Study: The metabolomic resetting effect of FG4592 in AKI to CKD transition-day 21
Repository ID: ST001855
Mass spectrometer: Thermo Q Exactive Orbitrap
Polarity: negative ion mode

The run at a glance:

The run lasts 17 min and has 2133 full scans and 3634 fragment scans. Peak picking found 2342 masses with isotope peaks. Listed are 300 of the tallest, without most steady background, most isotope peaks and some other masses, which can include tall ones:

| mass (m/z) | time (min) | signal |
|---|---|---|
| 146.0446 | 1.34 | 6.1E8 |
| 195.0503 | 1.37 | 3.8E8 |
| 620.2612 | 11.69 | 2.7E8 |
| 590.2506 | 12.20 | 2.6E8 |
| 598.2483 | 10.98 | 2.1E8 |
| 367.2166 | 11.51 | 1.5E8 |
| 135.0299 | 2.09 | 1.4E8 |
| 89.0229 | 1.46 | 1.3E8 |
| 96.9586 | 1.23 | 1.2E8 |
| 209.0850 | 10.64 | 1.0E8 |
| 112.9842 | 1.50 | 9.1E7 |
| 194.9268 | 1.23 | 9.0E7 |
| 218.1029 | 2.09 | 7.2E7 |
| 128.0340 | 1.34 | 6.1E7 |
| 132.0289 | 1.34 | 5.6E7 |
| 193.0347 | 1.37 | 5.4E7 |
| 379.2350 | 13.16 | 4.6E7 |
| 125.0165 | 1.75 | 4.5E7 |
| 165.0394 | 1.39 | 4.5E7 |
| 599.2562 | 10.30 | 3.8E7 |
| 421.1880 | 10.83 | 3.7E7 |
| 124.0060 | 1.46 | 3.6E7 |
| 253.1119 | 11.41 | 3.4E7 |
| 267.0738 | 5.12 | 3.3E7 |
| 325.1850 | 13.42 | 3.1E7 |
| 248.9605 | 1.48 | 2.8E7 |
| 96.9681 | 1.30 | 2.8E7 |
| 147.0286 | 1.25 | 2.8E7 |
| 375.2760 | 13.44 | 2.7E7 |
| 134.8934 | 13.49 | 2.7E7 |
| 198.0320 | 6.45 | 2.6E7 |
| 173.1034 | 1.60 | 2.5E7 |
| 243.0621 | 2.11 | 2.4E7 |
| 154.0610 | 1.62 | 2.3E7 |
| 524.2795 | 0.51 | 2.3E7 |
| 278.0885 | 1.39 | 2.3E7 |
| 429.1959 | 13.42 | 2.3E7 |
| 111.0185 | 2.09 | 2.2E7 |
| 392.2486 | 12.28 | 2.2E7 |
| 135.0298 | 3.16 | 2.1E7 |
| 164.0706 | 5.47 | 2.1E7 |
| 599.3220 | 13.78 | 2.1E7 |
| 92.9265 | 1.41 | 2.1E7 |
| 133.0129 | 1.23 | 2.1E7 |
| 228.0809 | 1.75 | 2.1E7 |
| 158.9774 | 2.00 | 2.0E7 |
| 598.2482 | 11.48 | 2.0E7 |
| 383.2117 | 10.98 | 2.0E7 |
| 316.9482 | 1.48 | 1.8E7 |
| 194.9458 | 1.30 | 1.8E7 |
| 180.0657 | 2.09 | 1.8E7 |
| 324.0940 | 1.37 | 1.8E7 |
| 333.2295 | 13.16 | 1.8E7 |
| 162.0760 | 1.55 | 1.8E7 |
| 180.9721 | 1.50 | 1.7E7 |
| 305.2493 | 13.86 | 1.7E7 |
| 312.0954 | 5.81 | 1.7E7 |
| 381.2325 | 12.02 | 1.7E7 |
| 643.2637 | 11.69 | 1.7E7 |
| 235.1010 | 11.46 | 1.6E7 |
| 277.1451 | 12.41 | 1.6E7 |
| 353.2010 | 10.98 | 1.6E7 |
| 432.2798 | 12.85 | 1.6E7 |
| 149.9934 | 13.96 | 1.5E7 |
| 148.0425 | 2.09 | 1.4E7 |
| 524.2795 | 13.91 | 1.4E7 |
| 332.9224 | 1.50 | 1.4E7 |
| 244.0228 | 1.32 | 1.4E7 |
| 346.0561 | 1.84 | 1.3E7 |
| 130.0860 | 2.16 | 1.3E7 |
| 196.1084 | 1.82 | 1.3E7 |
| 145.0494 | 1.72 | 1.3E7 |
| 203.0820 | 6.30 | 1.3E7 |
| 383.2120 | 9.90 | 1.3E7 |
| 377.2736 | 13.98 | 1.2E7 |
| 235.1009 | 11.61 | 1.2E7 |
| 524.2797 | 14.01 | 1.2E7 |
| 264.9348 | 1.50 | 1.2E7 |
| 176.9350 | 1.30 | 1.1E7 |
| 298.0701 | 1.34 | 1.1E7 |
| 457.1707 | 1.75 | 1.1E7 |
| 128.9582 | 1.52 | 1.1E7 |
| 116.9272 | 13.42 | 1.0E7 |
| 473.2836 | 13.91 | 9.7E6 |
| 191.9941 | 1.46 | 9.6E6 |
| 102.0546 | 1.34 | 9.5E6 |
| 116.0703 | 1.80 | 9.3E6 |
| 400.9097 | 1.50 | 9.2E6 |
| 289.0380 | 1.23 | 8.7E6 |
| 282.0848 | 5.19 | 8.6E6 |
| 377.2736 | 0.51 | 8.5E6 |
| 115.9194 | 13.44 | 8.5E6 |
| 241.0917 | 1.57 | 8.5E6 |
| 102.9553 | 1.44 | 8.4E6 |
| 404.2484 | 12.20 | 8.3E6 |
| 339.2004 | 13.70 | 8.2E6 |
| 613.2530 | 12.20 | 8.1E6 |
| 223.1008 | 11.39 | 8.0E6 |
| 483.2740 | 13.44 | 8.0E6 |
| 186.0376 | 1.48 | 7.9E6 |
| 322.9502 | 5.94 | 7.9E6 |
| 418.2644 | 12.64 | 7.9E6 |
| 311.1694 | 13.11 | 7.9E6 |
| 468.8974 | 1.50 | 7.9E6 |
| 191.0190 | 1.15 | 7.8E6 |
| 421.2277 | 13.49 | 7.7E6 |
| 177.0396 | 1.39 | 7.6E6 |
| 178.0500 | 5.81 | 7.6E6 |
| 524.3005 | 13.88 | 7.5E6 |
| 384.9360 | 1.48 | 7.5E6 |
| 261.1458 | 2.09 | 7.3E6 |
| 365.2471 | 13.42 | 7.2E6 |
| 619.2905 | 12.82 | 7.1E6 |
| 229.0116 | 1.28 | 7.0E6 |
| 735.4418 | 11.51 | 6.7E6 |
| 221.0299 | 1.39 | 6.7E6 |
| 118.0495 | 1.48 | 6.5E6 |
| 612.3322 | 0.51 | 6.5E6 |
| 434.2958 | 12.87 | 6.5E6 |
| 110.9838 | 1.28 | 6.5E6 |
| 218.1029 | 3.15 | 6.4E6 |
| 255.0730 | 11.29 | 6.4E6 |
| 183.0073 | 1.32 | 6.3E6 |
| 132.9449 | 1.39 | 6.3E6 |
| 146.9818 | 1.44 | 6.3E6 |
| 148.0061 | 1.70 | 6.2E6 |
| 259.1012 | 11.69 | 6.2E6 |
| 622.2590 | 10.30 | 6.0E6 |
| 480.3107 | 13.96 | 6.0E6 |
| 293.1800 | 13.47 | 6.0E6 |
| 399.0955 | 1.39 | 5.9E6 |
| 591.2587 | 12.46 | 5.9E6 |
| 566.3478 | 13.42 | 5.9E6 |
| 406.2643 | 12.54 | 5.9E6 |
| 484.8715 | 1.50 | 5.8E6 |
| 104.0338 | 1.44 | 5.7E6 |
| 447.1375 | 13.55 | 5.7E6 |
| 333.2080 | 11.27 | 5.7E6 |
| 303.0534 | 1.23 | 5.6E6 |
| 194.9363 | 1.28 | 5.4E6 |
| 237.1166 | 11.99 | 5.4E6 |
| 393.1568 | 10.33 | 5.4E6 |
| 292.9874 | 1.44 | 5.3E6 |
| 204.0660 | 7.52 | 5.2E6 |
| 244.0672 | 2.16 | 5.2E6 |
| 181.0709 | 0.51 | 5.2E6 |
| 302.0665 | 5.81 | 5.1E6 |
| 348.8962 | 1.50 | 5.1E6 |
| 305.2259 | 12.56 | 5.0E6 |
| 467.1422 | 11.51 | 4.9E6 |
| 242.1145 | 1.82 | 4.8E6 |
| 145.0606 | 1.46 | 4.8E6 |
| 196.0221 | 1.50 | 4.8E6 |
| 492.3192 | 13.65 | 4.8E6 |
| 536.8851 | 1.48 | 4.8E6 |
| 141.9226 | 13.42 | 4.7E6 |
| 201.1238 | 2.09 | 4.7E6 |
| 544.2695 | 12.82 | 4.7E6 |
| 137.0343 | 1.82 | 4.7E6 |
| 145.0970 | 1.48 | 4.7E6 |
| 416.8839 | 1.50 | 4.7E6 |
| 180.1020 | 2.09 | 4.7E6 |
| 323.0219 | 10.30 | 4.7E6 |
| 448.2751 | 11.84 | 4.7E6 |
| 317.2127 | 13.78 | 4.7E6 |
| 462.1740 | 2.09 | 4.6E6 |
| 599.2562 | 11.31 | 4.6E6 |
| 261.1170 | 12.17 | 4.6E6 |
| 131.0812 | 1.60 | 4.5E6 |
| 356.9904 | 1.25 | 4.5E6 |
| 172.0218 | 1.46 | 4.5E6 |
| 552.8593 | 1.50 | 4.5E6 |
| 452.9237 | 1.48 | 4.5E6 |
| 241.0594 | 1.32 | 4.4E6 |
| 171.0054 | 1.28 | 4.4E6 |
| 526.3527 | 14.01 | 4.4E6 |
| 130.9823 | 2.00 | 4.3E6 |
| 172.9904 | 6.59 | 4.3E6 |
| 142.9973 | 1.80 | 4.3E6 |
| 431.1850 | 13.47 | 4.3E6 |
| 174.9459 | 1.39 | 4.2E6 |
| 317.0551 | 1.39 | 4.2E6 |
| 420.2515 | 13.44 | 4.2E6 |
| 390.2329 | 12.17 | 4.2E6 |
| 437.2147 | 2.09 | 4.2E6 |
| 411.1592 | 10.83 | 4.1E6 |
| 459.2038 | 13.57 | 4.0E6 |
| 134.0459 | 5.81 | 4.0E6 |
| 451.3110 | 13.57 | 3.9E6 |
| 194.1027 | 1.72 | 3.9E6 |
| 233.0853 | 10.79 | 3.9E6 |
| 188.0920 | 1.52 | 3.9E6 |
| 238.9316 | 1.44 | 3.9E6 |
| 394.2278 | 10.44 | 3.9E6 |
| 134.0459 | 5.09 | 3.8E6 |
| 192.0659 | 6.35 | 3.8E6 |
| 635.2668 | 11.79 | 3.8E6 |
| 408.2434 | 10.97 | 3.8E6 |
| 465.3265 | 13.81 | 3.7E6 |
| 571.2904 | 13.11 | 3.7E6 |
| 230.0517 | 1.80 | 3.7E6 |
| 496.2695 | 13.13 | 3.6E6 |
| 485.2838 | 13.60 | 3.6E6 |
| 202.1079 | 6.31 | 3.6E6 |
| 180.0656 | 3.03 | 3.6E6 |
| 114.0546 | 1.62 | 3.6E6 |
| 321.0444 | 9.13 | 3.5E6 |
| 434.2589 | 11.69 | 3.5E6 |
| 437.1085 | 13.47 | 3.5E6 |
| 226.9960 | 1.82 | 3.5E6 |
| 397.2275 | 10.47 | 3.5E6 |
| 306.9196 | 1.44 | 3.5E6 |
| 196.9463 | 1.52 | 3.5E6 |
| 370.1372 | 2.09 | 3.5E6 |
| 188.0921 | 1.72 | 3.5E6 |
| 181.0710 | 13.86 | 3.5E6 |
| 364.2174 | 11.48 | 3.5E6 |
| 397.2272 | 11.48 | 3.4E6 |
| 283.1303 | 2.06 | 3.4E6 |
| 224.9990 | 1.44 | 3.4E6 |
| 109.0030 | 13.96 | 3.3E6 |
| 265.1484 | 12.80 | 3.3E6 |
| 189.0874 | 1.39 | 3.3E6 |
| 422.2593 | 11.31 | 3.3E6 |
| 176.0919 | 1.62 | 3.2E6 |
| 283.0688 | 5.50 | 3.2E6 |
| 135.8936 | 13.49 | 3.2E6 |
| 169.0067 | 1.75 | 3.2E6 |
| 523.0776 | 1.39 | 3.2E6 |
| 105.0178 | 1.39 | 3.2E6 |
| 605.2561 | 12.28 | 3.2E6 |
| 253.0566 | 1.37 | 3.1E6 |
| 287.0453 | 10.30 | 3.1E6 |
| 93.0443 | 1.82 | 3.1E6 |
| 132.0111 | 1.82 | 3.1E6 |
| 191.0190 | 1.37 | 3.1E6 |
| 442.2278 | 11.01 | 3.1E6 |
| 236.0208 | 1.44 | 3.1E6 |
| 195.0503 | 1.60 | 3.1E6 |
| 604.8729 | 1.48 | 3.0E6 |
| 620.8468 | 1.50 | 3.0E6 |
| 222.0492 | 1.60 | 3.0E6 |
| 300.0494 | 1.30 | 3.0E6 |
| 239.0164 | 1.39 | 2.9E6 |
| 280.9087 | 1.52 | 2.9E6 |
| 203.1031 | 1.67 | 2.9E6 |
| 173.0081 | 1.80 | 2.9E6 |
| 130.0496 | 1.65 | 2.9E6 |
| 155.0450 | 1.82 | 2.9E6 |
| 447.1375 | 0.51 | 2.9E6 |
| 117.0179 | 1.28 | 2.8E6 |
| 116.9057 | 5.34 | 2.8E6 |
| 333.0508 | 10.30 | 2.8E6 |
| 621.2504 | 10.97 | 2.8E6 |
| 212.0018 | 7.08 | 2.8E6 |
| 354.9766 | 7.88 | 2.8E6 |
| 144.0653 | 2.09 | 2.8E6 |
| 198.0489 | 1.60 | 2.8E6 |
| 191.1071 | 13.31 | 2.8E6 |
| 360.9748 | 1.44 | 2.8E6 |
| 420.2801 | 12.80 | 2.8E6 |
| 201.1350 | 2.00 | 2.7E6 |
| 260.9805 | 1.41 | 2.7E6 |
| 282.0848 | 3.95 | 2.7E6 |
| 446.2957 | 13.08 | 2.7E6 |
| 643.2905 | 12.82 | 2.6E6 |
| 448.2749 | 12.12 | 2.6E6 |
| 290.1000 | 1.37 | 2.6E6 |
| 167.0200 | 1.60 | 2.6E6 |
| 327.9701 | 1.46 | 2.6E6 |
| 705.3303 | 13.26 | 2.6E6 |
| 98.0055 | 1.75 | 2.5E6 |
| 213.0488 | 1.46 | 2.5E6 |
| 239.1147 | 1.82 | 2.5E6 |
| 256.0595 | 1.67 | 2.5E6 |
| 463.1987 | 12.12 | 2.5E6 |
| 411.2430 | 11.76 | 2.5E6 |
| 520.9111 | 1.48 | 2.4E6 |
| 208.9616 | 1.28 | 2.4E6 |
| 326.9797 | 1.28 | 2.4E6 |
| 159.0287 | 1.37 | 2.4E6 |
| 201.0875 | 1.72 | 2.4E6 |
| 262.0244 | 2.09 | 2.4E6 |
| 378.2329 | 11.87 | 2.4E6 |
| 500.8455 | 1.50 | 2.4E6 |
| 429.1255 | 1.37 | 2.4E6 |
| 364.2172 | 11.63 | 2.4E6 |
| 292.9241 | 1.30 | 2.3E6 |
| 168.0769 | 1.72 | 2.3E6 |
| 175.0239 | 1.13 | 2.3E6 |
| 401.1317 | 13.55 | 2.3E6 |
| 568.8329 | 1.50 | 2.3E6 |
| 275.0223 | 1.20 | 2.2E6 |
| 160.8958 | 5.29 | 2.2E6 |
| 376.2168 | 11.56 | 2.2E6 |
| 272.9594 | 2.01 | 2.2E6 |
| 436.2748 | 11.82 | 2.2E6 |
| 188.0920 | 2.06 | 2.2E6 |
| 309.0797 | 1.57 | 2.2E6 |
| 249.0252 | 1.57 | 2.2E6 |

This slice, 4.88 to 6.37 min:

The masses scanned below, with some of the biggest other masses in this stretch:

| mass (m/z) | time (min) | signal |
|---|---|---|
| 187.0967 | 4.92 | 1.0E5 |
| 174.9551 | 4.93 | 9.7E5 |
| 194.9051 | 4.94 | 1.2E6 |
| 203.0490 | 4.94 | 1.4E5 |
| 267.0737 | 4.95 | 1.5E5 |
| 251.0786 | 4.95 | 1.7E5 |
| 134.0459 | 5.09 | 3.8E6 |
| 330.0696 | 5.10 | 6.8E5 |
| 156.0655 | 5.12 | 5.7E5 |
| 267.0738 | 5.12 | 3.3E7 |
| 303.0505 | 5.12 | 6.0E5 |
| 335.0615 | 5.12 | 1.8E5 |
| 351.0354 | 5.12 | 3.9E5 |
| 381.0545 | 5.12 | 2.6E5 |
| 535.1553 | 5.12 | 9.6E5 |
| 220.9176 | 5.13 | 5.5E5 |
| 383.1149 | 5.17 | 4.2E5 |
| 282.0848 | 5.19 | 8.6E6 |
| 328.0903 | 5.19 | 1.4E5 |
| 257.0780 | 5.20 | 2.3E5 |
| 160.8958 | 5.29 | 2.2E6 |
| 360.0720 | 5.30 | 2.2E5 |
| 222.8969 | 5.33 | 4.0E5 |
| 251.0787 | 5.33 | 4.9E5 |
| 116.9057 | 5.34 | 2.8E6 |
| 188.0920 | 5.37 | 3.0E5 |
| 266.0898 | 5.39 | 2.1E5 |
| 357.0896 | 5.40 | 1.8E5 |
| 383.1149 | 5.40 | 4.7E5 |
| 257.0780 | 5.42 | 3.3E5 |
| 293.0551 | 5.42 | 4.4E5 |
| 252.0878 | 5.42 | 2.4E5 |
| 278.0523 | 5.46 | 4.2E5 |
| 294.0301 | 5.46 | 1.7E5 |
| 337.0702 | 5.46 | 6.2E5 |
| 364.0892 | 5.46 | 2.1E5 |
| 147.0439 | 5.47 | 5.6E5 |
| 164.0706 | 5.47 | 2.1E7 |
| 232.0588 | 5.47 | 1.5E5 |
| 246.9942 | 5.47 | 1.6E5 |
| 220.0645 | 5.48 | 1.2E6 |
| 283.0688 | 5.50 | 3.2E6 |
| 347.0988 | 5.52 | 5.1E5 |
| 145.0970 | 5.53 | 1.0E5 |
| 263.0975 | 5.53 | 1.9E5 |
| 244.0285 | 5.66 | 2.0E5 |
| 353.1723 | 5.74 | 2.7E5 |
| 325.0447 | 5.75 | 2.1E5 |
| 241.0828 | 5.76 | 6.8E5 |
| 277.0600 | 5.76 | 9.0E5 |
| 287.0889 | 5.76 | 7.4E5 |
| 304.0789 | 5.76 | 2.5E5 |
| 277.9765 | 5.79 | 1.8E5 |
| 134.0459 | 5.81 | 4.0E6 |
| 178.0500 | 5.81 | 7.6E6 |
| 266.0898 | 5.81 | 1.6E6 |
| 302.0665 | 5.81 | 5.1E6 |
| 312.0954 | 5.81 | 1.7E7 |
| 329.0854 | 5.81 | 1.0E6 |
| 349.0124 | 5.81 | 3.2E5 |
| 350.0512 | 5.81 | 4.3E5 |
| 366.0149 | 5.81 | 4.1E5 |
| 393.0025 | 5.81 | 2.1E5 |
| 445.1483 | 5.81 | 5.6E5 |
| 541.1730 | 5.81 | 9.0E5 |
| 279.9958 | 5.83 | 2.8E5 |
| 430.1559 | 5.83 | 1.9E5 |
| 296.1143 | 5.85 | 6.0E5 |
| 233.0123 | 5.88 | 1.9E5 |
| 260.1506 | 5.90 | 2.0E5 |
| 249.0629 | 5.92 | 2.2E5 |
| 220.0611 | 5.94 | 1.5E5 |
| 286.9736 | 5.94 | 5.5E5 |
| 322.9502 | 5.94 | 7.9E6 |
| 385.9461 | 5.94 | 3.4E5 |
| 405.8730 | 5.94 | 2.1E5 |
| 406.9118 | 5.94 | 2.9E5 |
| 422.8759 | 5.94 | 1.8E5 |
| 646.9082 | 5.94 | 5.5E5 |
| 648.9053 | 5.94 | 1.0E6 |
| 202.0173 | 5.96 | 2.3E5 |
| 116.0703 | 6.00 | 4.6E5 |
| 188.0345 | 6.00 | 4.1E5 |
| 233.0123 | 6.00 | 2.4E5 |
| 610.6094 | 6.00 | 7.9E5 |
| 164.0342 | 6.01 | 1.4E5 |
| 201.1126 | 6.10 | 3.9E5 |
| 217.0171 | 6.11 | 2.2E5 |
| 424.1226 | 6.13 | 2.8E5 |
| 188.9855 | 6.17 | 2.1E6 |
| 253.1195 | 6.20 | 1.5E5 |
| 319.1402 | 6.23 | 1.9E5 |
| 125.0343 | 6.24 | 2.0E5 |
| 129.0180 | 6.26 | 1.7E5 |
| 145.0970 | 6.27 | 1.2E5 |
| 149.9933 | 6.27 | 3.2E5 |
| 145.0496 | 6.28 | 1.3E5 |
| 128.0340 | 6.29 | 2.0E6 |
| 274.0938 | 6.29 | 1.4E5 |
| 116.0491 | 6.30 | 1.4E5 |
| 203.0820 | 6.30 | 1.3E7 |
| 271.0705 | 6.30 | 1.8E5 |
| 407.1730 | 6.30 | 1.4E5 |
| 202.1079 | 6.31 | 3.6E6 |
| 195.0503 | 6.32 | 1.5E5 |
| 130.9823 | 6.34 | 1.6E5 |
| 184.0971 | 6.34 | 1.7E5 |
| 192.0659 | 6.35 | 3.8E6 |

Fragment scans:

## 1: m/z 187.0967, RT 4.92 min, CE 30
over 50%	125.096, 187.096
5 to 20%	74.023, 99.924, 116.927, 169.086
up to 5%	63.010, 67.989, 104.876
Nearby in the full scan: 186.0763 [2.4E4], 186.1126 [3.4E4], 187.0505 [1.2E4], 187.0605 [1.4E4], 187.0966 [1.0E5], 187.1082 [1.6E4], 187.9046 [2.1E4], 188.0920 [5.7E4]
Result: [M-H]- of C9H16O4; a weak lead is Azelaic acid, O=C(O)CCCCCCCC(=O)O or something close to it. (p = 0.54). Class: Fatty Acyls.
Peak assignments: m/z 187.096 C9H15O4- precursor; m/z 169.086 C9H13O3- loss of H2O; m/z 125.096 C8H13O- loss of CH2O3
Chance of each structure for C9H16O4 [M-H]-: Azelaic acid, O=C(O)CCCCCCCC(=O)O (0.30); 3,4-dimethylheptanedioic acid, CC(CCC(=O)O)C(C)CC(=O)O (0.10); 3,5-dimethylheptanedioic acid, CC(CC(=O)O)CC(C)CC(=O)O (0.03); other (0.57)

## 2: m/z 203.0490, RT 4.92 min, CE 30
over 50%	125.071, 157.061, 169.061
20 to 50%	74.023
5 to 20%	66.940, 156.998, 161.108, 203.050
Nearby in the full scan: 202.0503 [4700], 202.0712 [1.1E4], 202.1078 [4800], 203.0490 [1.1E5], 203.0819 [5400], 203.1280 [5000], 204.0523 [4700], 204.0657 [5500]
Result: C7H11N2O3S- fits the precursor's mass; [M-H]- of C7H12N2O3S. Structure not assigned.
Peak assignments: m/z 203.050 C7H11N2O3S- precursor; m/z 169.061 C7H9N2O3- loss of H2S; m/z 157.061 C6H9N2O3- loss of CH2S; m/z 125.071 C6H9N2O- loss of CH2O2S; m/z 74.023 C2H4NO2-

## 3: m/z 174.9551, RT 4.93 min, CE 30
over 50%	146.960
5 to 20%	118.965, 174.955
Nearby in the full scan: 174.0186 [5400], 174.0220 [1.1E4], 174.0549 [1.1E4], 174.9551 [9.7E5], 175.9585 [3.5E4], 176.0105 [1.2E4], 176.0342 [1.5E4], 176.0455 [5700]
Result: Reads as calcium adduct ion (CaC3H3O6-). (p = 0.89)

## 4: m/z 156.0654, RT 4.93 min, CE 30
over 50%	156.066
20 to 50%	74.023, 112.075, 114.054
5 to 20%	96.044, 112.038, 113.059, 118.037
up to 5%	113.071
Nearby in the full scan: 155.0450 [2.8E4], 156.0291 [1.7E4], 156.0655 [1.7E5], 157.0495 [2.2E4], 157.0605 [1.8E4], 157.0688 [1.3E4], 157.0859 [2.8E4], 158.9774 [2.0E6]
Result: Tentative composition C7H10NO3-. (p = 0.67).
Peak assignments: m/z 156.066 C7H10NO3- precursor; m/z 114.054 C5H8NO2- loss of C2H2O; m/z 113.059 C6H9O2- loss of HNCO; m/z 112.075 C6H10NO- loss of CO2; m/z 112.038 C5H6NO2- loss of C2H4O; m/z 96.044 C5H6NO- loss of C2H4O2; m/z 74.023 C2H4NO2- loss of C5H6O

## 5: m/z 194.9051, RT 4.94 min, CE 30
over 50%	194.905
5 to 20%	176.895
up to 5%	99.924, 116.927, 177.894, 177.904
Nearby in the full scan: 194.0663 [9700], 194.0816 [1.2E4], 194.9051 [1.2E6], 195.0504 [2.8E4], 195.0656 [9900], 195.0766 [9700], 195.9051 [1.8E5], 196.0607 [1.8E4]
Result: Likely inorganic or metal-containing ion. (p = 0.80)

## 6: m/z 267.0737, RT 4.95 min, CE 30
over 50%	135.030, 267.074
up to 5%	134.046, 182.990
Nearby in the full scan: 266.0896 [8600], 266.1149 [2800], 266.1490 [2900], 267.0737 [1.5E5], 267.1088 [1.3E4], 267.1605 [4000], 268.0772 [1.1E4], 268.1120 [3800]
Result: Tentative formulas, best first: C8H16N2O6P-, score 0.28; C10H11N4O5-, score 0.20. Mass differences fit C5H8O4 to 135.030.

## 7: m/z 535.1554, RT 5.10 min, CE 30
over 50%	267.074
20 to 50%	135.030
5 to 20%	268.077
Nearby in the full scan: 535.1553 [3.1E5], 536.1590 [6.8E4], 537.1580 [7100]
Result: Ion formula C20H23N8O10-; adduct and structure open. (p = 0.99)

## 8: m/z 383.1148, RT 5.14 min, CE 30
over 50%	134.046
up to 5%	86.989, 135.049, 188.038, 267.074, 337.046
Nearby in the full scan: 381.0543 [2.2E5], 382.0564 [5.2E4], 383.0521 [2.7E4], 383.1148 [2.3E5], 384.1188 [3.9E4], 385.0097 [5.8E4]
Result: Putatively S-adenosylhomocysteine (C14H20N6O5S, [M-H]-): Nc1ncnc2c1ncn2C1OC(CSCCC(N)C(=O)O)C(O)C1O No standard was run, so an isomer is possible.
Peak assignments: m/z 188.038 C7H10NO3S-; m/z 86.989 C3H3OS-

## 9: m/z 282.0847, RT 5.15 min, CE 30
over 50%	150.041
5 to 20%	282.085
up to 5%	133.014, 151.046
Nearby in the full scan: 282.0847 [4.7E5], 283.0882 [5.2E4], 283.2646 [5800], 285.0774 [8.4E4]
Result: Likely Guanosine, Nc1nc2c(ncn2C2OC(CO)C(O)C2O)c(=O)[nH]1 or a close isomer (C10H13N5O5, [M-H]-). (p = 0.82). Class: Purine nucleosides.
Peak assignments: m/z 282.085 C10H12N5O5- precursor; m/z 150.041 C5H4N5O-
Chance of each structure for C10H13N5O5 [M-H]-: Guanosine, Nc1nc2c(ncn2C2OC(CO)C(O)C2O)c(=O)[nH]1 (0.33); Crotonoside, Nc1nc(O)nc2c1ncn2C1OC(CO)C(O)C1O (0.06); other (0.61)

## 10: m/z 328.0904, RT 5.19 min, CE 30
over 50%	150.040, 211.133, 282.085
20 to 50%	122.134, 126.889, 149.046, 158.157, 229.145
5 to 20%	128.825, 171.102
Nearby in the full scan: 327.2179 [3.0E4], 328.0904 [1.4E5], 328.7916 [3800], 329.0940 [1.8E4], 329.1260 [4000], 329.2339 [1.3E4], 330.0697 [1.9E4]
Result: Elutes with scan 9, and the two masses fit one molecule, C10H13N5O5, as [M-H]- there and [M+HCOO]- here. The ion is then C11H14N5O7-.

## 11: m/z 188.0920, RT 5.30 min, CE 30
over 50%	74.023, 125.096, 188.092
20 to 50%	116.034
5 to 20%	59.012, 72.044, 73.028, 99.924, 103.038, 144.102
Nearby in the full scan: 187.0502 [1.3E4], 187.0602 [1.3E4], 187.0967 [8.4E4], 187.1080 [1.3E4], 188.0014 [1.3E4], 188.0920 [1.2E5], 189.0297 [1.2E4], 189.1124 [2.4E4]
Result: Ion formula C8H14NO4-; adduct and structure open. (p = 1.00).
Peak assignments: m/z 188.092 C8H14NO4- precursor; m/z 144.102 C7H14NO2- loss of CO2; m/z 116.034 C4H6NO3- loss of C4H8O; m/z 103.038 C4H7O3- loss of C4H7NO; m/z 74.023 C2H4NO2-; m/z 73.028 C3H5O2-; m/z 72.044 C3H6NO-; m/z 59.012 C2H3O2-

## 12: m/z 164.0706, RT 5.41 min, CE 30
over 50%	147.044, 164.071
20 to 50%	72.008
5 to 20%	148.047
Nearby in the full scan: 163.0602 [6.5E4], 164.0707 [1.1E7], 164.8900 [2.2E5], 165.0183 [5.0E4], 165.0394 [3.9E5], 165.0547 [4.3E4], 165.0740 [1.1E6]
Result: Ion formula C9H10NO2-; adduct and structure open. (p = 1.00).
Peak assignments: m/z 164.071 C9H10NO2- precursor; m/z 147.044 C9H7O2- loss of NH3; m/z 72.008 C2H2NO2- loss of C7H8

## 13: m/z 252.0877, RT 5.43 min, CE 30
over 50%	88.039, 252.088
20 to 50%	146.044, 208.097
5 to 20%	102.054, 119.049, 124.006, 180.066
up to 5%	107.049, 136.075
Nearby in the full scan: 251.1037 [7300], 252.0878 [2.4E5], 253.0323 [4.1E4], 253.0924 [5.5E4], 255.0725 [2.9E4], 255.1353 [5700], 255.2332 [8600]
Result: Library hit: N-Lactoyl-tyrosine (N-Lac-Tyr); C12H15NO5; [M-H]-; CC(O)C(O)=NC(Cc1ccc(O)cc1)C(=O)O. No standard was run, so an isomer is possible.
Peak assignments: m/z 252.088 C12H14NO5- precursor; m/z 208.097 C11H14NO3- loss of CO2; m/z 180.066 C9H10NO3- loss of C3H4O2; m/z 146.044 C5H8NO4- from *C(N=C(O)C(C)O)C(=O)O; m/z 136.075 C8H10NO-; m/z 119.049 C8H7O-; m/z 107.049 C7H7O- from *Cc1ccc(O)cc1; m/z 102.054 C4H8NO2-; m/z 88.039 C3H6NO2-

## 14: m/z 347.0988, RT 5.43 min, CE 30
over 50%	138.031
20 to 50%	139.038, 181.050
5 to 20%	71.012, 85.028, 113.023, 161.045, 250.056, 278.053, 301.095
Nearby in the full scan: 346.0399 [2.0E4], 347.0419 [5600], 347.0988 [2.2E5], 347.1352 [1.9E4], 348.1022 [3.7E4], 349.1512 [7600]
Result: Ion formula C14H19O10-; adduct and structure open. (p = 1.00). Class: Organooxygen compounds.
Peak assignments: m/z 181.050 C9H9O4-; m/z 161.045 C6H9O5-; m/z 139.038 C7H7O3-; m/z 113.023 C5H5O3-; m/z 85.028 C4H5O2-; m/z 71.012 C3H3O2-

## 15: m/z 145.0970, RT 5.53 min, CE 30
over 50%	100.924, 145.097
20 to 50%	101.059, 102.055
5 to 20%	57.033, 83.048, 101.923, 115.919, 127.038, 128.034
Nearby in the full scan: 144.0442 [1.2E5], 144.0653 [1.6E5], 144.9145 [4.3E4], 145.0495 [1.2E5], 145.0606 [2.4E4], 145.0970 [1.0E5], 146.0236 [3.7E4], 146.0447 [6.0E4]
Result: Likely formula C6H14N2O2 ([M-H]-, ion C6H13N2O2-). The spectrum may be mixed.

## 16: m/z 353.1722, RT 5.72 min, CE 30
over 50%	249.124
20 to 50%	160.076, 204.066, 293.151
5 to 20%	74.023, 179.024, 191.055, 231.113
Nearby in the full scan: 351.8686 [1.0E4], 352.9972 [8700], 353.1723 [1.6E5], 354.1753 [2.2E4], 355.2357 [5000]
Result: Mass differences fit C2H4O2 to 293.151. By mass alone: 74.023 C2H4NO2-.

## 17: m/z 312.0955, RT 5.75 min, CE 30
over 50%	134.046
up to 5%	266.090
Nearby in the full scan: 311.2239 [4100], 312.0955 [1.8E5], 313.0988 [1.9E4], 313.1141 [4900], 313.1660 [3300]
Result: Ion formula C11H14N5O6-; adduct and structure open. (p = 1.00)

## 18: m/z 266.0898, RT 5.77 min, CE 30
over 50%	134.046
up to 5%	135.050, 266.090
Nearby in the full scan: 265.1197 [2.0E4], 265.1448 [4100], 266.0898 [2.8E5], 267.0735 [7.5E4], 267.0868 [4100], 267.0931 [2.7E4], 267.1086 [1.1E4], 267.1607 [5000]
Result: Elutes with scan 17, and the two masses fit one molecule, C10H13N5O4, as [M+HCOO]- there and [M-H]- here. Likely Adenosine, Nc1ncnc2c1ncn2C1OC(CO)C(O)C1O (C10H13N5O4, [M-H]-). (p = 0.75). Class: Purine nucleosides. This ion alone may not settle the call.
Peak assignments: m/z 266.090 C10H12N5O4- precursor; m/z 134.046 C5H4N5- deprotonated adenine

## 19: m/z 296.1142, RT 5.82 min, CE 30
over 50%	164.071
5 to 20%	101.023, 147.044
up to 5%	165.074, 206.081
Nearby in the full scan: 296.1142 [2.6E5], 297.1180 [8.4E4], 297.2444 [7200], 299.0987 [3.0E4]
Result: Likely formula C14H19NO6 ([M-H]-, ion C14H18NO6-). (p = 0.98). Class: Carboxylic acids and derivatives.
Peak assignments: m/z 164.071 C9H10NO2-; m/z 147.044 C9H7O2-; m/z 101.023 C4H5O3-
Chance of each structure for C14H19NO6 [M-H]-: O=C(O)C(Cc1ccccc1)NC1OC(CO)C(O)C1O (0.25); O=C(O)C(Cc1ccccc1)NCC(=O)C(O)C(O)CO (0.15); O=C(O)C(Cc1ccccc1)NCC1(O)OCC(O)C1O (0.09); O=C(O)C(Cc1ccccc1)NC1OCC(O)C(O)C1O (in silico) (0.04); other (0.47)

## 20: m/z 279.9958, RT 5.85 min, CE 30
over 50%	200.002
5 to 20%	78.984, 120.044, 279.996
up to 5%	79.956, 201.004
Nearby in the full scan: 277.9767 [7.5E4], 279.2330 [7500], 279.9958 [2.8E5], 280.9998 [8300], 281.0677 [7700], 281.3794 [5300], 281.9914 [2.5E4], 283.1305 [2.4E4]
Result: Likely formula C8H11NO6S2 ([M-H]-, ion C8H10NO6S2-). (p = 0.98).
Peak assignments: m/z 200.002 C7H6NO4S- loss of CH4O2S; m/z 120.044 C7H6NO-; m/z 78.984 CH3O2S-

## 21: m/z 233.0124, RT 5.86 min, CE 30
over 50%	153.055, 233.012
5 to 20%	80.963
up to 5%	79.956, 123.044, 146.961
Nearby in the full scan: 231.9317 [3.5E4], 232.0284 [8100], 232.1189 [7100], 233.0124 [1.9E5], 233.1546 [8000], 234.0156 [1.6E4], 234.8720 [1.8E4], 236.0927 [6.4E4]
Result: Likely formula C8H10O6S ([M-H]-, ion C8H9O6S-). (p = 0.98).
Peak assignments: m/z 233.012 C8H9O6S- precursor; m/z 153.055 C8H9O3- loss of SO3; m/z 80.963 HO3S-
Chance of each structure for C8H10O6S [M-H]-: Hydroxy Tyrosol 4-Sulfate, O=S(=O)(O)Oc1ccc(CCO)cc1O (0.09); Hydroxytyrosol 3'-sulfate, O=S(=O)(O)Oc1cc(CCO)ccc1O (0.06); other (0.85)

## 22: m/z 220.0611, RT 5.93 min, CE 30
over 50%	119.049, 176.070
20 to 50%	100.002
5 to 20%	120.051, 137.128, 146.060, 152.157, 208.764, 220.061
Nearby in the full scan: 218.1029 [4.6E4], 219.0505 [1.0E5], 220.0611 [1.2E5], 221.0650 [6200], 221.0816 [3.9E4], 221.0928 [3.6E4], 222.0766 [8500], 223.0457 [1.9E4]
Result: Ion formula C11H10NO4-; adduct and structure open. (p = 1.00).
Peak assignments: m/z 220.061 C11H10NO4- precursor; m/z 176.070 C10H10NO2- loss of CO2; m/z 146.060 C9H8NO- loss of C2H2O3; m/z 119.049 C8H7O-; m/z 100.002 C3H2NO3-

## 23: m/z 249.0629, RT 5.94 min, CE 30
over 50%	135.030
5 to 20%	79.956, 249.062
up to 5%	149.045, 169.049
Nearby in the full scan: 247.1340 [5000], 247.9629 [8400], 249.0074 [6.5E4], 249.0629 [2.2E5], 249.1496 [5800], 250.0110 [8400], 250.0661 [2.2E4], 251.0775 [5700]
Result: Likely formula C10H10N4O4 ([M-H]-, ion C10H9N4O4-). (p = 0.98).
Peak assignments: m/z 249.062 C10H9N4O4- precursor; m/z 135.030 C5H3N4O-

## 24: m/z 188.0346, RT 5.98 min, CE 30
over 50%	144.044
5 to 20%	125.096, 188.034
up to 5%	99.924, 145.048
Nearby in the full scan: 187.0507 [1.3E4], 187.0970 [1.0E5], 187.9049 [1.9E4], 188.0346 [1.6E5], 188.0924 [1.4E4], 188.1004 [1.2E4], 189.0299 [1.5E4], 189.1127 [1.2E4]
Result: Likely formula C10H7NO3 ([M-H]-, ion C10H6NO3-). (p = 0.99).
Peak assignments: m/z 188.034 C10H6NO3- precursor; m/z 144.044 C9H6NO- loss of CO2
Chance of each structure for C10H7NO3 [M-H]-: Kynurenic acid, O=C(O)c1cc(=O)c2ccccc2[nH]1 (0.16); O=C(O)c1cc2ccccc2[nH]c1=O (0.03); other (0.81)

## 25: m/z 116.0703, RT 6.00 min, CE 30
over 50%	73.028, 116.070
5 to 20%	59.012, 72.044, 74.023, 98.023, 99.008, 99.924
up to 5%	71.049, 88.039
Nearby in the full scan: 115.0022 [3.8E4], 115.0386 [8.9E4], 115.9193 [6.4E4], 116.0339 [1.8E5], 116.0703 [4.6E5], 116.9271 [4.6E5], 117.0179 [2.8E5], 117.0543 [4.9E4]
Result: Likely formula C5H11NO2 ([M-H]-, ion C5H10NO2-). (p = 0.93).
Peak assignments: m/z 116.070 C5H10NO2- precursor; m/z 88.039 C3H6NO2- loss of C2H4; m/z 74.023 C2H4NO2- loss of C3H6; m/z 73.028 C3H5O2- loss of C2H5N; m/z 72.044 C3H6NO- loss of C2H4O; m/z 71.049 C4H7O- loss of CH3NO; m/z 59.012 C2H3O2- loss of C3H7N
Chance of each structure for C5H11NO2 [M-H]-: VALINE, CC(C)C(N)C(=O)O (0.10); other (0.90)

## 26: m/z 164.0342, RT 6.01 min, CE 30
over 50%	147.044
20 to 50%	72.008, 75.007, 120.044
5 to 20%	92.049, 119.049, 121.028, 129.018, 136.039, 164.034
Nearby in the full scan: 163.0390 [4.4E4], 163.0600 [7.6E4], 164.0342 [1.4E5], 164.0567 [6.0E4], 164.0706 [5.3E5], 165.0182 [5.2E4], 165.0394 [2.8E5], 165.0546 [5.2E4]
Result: Mass differences fit CO2 to 120.044. By mass alone: 72.008 C2H2NO2-. The spectrum may be mixed.

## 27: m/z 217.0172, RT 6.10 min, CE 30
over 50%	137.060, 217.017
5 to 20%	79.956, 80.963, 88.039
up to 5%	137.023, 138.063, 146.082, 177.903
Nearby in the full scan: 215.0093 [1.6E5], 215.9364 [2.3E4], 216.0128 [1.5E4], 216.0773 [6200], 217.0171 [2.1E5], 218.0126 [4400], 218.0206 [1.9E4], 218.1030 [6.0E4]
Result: Likely formula C8H10O5S ([M-H]-, ion C8H9O5S-). (p = 0.99).
Peak assignments: m/z 217.017 C8H9O5S- precursor; m/z 137.060 C8H9O2- loss of SO3; m/z 80.963 HO3S-
Chance of each structure for C8H10O5S [M-H]-: 2-methoxy-4-methylphenol sulfate, COc1cc(C)ccc1OS(=O)(=O)O (0.12); (5-ethyl-2-hydroxyphenyl)oxidanesulfonic acid, CCc1ccc(O)c(OS(=O)(=O)O)c1 (0.10); Tyrosol 4-sulfate, O=S(=O)(O)Oc1ccc(CCO)cc1 (0.04); (4-ethyl-2-hydroxyphenyl) hydrogen sulfate, CCc1ccc(OS(=O)(=O)O)c(O)c1 (in silico) (0.03); other (0.71)

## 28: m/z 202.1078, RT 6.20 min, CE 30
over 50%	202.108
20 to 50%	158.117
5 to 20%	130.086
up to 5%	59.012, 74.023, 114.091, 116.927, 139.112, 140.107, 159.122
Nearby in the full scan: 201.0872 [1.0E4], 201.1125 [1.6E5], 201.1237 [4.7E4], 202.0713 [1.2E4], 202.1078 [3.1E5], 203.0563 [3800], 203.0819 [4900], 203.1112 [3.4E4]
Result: Likely formula C9H17NO4 ([M-H]-, ion C9H16NO4-). (p = 0.96).
Peak assignments: m/z 202.108 C9H16NO4- precursor; m/z 158.117 C8H16NO2- loss of CO2; m/z 140.107 C8H14NO- loss of CH2O3; m/z 130.086 C6H12NO2- loss of C3H4O2; m/z 114.091 C6H12NO- loss of C3H4O3; m/z 74.023 C2H4NO2-; m/z 59.012 C2H3O2-
Chance of each structure for C9H17NO4 [M-H]-: N-Lactoyl-leucine (N-Lac-Leu), CC(C)CC(NC(=O)C(C)O)C(=O)O (0.24); N-Lactoyl-isoleucine (N-Lac-Ile), CCC(C)C(NC(=O)C(C)O)C(=O)O (in silico) (0.04); other (0.72)

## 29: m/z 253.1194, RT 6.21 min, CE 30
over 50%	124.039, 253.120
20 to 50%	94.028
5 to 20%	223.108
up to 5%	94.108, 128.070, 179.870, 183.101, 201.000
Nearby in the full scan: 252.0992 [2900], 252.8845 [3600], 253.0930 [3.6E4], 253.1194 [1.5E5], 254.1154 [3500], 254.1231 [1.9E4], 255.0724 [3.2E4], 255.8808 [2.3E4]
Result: Tentative formulas, best first: C12H17N2O4-, score 0.53. Top candidate: [M-H]- of C12H18N2O4. If C12H17N2O4-: fragments: 223.108 C11H15N2O3-, 124.039 C6H6NO2-, 94.028 C5H4NO-.

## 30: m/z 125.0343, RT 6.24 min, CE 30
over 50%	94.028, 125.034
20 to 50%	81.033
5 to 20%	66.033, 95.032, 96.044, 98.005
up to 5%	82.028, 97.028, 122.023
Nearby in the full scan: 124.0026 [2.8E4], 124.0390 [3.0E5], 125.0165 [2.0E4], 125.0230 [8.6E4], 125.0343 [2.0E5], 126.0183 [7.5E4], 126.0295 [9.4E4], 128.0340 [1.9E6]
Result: Likely formula C5H6N2O2 ([M-H]-, ion C5H5N2O2-).

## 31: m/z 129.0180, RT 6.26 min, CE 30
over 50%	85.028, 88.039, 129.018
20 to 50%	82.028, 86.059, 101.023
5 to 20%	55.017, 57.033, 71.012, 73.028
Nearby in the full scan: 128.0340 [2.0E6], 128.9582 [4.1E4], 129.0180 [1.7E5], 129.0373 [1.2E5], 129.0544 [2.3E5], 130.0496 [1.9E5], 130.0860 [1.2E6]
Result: Tentative composition C5H5O4-. Possibly formed in the source. The spectrum may be mixed.

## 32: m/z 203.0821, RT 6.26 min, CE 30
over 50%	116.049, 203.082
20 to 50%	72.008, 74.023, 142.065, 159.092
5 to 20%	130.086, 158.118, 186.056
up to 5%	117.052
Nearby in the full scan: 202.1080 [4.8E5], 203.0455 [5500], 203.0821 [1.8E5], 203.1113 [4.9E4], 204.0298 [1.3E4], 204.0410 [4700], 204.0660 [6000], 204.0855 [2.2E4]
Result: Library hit: Tryptophan; C11H12N2O2; [M-H]-; NC(Cc1c[nH]c2ccccc12)C(=O)O.
Peak assignments: m/z 203.082 C11H11N2O2- precursor; m/z 186.056 C11H8NO2- loss of NH3; m/z 159.092 C10H11N2- loss of CO2; m/z 142.065 C10H8N- loss of CH3NO2; m/z 116.049 C8H6N- from *c1c[nH]c2ccccc12; m/z 74.023 C2H4NO2- glycinate; m/z 72.008 C2H2NO2-

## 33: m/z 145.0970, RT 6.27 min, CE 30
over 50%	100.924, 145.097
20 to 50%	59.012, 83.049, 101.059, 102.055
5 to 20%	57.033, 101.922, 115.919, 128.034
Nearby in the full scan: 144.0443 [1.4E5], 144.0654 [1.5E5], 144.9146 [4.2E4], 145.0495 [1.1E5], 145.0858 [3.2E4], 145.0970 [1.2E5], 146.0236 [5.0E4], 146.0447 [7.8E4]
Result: By mass alone: 102.055 C4H8NO2-, 59.012 C2H3O2-, 57.033 C3H5O-. The spectrum may be mixed.

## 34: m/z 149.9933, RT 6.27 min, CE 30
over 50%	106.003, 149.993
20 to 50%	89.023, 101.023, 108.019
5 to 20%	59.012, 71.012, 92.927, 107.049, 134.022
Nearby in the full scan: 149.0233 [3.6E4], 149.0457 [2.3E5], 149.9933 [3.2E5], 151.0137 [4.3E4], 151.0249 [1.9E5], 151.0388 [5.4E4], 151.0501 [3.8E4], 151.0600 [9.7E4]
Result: Mass differences fit CO2 to 106.003. By mass alone: 89.023 C3H5O3-, 71.012 C3H3O2-, 59.012 C2H3O2-.

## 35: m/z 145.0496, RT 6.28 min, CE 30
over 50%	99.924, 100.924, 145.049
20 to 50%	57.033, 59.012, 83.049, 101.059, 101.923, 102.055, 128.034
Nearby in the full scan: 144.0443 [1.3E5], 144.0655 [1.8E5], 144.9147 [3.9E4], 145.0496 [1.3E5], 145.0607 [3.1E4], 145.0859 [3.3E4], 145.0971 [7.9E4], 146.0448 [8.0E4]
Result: Mass differences fit CO2 to 101.059. By mass alone: 59.012 C2H3O2-, 57.033 C3H5O-. The spectrum may be mixed.

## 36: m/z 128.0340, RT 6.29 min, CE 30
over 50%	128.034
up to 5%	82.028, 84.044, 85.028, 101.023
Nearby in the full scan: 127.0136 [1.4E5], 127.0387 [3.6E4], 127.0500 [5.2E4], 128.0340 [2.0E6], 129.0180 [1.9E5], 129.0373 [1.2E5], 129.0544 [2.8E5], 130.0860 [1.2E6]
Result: Ion formula C5H6NO3-; adduct and structure open. A better scan would help confirm this. (p = 0.90).
Peak assignments: m/z 128.034 C5H6NO3- precursor; m/z 101.023 C4H5O3- loss of HCN; m/z 85.028 C4H5O2- loss of HNCO; m/z 84.044 C4H6NO- loss of CO2; m/z 82.028 C4H4NO- loss of CH2O2

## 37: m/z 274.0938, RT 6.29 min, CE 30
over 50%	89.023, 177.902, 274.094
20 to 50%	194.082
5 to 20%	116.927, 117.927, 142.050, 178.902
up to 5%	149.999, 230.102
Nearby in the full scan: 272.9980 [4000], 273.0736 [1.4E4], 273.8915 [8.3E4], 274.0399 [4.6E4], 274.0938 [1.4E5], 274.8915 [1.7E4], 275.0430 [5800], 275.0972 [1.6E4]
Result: By mass alone: 142.050 C6H8NO3-, 89.023 C3H5O3-. The spectrum may be mixed.

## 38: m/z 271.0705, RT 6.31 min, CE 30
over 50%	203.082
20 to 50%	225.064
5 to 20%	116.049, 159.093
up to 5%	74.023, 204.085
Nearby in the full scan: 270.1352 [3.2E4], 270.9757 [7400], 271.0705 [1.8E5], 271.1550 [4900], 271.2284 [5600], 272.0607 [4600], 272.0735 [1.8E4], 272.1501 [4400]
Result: Tentative formulas, best first: C14H11N2O4-, score 0.88. If C14H11N2O4-: fragment formulas: 225.064 C13H9N2O2-, 116.049 C8H6N-, 74.023 C2H4NO2-. Mass differences fit CH2O2 to 225.064.

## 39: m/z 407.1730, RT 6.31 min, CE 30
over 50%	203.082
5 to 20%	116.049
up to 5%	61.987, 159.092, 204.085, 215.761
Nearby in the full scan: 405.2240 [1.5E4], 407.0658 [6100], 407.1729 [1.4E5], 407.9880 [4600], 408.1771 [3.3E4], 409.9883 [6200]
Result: Ion formula C22H23N4O4-; adduct and structure open. (p = 0.99).
Peak assignments: m/z 203.082 C11H11N2O2-; m/z 159.092 C10H11N2-; m/z 116.049 C8H6N-

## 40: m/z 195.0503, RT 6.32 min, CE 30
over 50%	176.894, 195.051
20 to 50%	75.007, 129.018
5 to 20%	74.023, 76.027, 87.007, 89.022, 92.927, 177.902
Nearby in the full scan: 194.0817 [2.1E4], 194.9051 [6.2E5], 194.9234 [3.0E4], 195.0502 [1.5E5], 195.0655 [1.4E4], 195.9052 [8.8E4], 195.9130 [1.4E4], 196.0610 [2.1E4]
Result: Ion formula C6H11O7-; adduct and structure open. The spectrum may be mixed.

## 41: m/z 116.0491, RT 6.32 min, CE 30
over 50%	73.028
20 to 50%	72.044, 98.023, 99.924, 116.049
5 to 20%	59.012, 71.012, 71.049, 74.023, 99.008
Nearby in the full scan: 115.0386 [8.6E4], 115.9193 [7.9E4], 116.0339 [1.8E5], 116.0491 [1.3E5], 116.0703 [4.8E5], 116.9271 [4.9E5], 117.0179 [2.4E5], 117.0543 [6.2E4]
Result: Elutes with scan 32, which has this ion among its fragments, so it may be a piece broken off in the ion source. Without that clue: Unknown. The spectrum may be mixed.

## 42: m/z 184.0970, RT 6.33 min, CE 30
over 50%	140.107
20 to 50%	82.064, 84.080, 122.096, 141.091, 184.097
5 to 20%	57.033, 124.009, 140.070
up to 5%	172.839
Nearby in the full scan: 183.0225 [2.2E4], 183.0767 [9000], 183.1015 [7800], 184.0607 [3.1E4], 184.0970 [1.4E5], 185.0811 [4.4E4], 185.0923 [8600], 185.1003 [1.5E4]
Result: Ion formula C9H14NO3-; adduct and structure open. (p = 1.00).
Peak assignments: m/z 184.097 C9H14NO3- precursor; m/z 141.091 C8H13O2- loss of HNCO; m/z 140.107 C8H14NO- loss of CO2; m/z 140.070 C7H10NO2- loss of C2H4O; m/z 122.096 C8H12N- loss of CH2O3; m/z 84.080 C5H10N-; m/z 82.064 C5H8N-; m/z 57.033 C3H5O-

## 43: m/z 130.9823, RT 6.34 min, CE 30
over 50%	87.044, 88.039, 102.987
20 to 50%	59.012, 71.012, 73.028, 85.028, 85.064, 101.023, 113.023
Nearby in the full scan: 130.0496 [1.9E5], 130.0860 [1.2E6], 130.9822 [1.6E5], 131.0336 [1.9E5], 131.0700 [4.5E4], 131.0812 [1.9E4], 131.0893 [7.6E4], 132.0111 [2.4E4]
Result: Mass differences fit CO to 102.987. The spectrum may be mixed.

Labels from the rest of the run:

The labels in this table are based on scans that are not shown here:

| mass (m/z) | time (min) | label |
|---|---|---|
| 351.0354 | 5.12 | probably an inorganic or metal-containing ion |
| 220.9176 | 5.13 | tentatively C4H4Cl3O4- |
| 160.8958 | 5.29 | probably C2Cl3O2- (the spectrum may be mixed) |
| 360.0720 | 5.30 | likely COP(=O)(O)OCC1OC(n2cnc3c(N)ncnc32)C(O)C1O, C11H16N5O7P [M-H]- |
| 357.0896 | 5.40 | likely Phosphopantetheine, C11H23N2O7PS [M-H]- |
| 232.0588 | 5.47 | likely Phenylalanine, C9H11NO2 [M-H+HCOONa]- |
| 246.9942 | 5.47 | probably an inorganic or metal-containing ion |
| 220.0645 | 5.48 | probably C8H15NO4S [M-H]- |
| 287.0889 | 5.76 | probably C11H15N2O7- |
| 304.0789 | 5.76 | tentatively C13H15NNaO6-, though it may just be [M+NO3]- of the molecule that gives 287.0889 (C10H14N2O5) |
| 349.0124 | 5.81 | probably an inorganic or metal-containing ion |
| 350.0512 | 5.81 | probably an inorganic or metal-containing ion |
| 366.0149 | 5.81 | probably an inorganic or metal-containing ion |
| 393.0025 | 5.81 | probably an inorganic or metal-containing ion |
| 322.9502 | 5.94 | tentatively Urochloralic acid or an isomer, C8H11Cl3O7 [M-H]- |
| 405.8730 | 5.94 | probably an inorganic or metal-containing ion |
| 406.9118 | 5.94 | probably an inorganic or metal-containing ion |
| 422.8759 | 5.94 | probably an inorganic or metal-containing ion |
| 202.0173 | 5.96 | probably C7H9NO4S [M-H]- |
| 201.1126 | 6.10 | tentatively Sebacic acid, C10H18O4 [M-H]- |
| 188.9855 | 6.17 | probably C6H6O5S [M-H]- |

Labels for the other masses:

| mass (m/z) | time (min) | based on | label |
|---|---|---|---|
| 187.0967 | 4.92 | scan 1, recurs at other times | tentatively Azelaic acid or an isomer, C9H16O4 [M-H]- (perhaps background, or a peak's tail) |
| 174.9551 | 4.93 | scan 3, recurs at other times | probably a calcium adduct ion (perhaps background, or a peak's tail) |
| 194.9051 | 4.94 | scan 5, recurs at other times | probably an inorganic or metal-containing ion (perhaps background, or a peak's tail) |
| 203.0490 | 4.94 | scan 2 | probably C7H12N2O3S [M-H]- |
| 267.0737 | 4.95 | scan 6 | no label |
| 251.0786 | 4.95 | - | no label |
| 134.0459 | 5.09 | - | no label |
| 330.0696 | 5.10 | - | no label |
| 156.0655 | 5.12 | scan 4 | tentatively C7H10NO3- |
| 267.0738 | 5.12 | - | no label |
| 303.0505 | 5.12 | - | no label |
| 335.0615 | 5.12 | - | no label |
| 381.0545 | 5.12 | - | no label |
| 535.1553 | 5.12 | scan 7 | C20H23N8O10- |
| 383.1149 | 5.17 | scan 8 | putatively S-adenosylhomocysteine, C14H20N6O5S [M-H]- |
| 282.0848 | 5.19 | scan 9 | likely Guanosine or an isomer, C10H13N5O5 [M-H]- |
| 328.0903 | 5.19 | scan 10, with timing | probably [M+HCOO]- of the molecule that gives 282.0848 (likely Guanosine or an isomer) |
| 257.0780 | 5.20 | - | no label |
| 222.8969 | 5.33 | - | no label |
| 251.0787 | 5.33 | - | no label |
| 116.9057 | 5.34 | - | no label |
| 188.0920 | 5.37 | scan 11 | C8H14NO4- |
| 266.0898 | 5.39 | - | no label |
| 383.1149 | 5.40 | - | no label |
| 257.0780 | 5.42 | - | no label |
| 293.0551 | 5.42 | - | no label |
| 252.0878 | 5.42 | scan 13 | putatively N-Lactoyl-tyrosine (N-Lac-Tyr), C12H15NO5 [M-H]- |
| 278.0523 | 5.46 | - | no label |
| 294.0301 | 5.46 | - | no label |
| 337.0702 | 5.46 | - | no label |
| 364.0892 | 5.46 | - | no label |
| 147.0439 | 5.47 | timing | probably an in-source fragment of the molecule that gives 164.0706 (C9H10NO2-) |
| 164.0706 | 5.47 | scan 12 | C9H10NO2- |
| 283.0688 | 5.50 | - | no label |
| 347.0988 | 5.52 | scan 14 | C14H19O10- |
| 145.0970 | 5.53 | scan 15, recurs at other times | probably C6H14N2O2 [M-H]- (the spectrum may be mixed) (perhaps background, or a peak's tail) |
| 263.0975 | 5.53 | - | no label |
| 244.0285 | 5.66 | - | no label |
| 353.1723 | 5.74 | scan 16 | no label |
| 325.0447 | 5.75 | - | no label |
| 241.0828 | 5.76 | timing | probably [M-H]- of the molecule that gives 287.0889 (C10H14N2O5) |
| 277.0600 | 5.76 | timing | probably [M+Cl]- of the molecule that gives 287.0889 (C10H14N2O5) |
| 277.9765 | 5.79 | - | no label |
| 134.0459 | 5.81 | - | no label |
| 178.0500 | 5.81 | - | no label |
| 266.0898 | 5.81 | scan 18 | likely Adenosine, C10H13N5O4 [M-H]- |
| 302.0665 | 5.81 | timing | probably [M+Cl]- of the molecule that gives 266.0898 (likely Adenosine) |
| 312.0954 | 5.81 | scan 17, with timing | probably [M+HCOO]- of the molecule that gives 266.0898 (likely Adenosine) |
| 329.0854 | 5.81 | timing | probably [M+NO3]- of the molecule that gives 266.0898 (likely Adenosine) |
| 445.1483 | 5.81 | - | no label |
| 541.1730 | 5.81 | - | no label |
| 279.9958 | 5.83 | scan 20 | probably C8H11NO6S2 [M-H]- |
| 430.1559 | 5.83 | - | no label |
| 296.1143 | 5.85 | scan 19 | probably C14H19NO6 [M-H]- |
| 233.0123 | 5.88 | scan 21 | probably C8H10O6S [M-H]- |
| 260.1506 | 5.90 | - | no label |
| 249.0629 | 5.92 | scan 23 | probably C10H10N4O4 [M-H]- |
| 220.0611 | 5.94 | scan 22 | C11H10NO4- |
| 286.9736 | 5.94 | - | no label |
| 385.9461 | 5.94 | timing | probably [M+NO3]- of the molecule that gives 322.9502 (tentatively Urochloralic acid or an isomer) |
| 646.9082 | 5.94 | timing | probably [2M-H]- of the molecule that gives 322.9502 (tentatively Urochloralic acid or an isomer) |
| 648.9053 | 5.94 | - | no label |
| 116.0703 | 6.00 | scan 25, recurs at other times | probably C5H11NO2 [M-H]- (perhaps background, or a peak's tail) |
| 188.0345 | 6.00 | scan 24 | probably C10H7NO3 [M-H]- |
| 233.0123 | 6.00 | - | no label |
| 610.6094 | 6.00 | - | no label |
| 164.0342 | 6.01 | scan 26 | no label |
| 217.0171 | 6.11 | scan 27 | probably C8H10O5S [M-H]- |
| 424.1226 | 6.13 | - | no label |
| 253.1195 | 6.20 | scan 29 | no label |
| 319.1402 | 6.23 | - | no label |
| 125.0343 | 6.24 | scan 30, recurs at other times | probably C5H6N2O2 [M-H]- (perhaps background, or a peak's tail) |
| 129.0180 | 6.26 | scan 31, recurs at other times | tentatively C5H5O4- (the spectrum may be mixed) (perhaps background, or a peak's tail) |
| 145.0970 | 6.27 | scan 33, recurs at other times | no label (perhaps background, or a peak's tail) |
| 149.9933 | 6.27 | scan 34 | no label |
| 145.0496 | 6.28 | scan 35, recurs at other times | no label (perhaps background, or a peak's tail) |
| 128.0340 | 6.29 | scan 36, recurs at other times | probably C5H6NO3- (perhaps background, or a peak's tail) |
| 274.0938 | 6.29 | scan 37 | no label |
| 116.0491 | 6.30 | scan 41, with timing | probably an in-source fragment of the molecule that gives 203.0820 (putatively Tryptophan) |
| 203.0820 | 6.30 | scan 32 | putatively Tryptophan, C11H12N2O2 [M-H]- |
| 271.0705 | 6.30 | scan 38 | no label |
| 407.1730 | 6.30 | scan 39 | C22H23N4O4- |
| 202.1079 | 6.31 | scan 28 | probably C9H17NO4 [M-H]- |
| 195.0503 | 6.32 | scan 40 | probably C6H11O7- (the spectrum may be mixed) |
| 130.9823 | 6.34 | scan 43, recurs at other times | no label (perhaps background, or a peak's tail) |
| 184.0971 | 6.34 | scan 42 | C9H14NO3- |
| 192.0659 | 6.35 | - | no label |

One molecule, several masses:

- At 5.19 min, 2 masses probably come from one molecule, likely Guanosine or an isomer (C10H13N5O5): 282.0848 [M-H]- and 328.0903 [M+HCOO]-.
- At 5.76 min, 3 masses probably come from one molecule, C10H14N2O5: 287.0889 [M+HCOO]-, 241.0828 [M-H]- and 277.0600 [M+Cl]-.
- At 5.81 min, 4 masses probably come from one molecule, likely Adenosine (C10H13N5O4): 266.0898 [M-H]-, 312.0954 [M+HCOO]-, 302.0665 [M+Cl]- and 329.0854 [M+NO3]-.
- At 5.94 min, 3 masses probably come from one molecule, tentatively Urochloralic acid or an isomer (C8H11Cl3O7): 322.9502 [M-H]-, 385.9461 [M+NO3]- and 646.9082 [2M-H]-.
- At 6.30 min, 2 masses probably come from one molecule, putatively Tryptophan (C11H12N2O2): 203.0820 [M-H]- and 116.0491 fragment.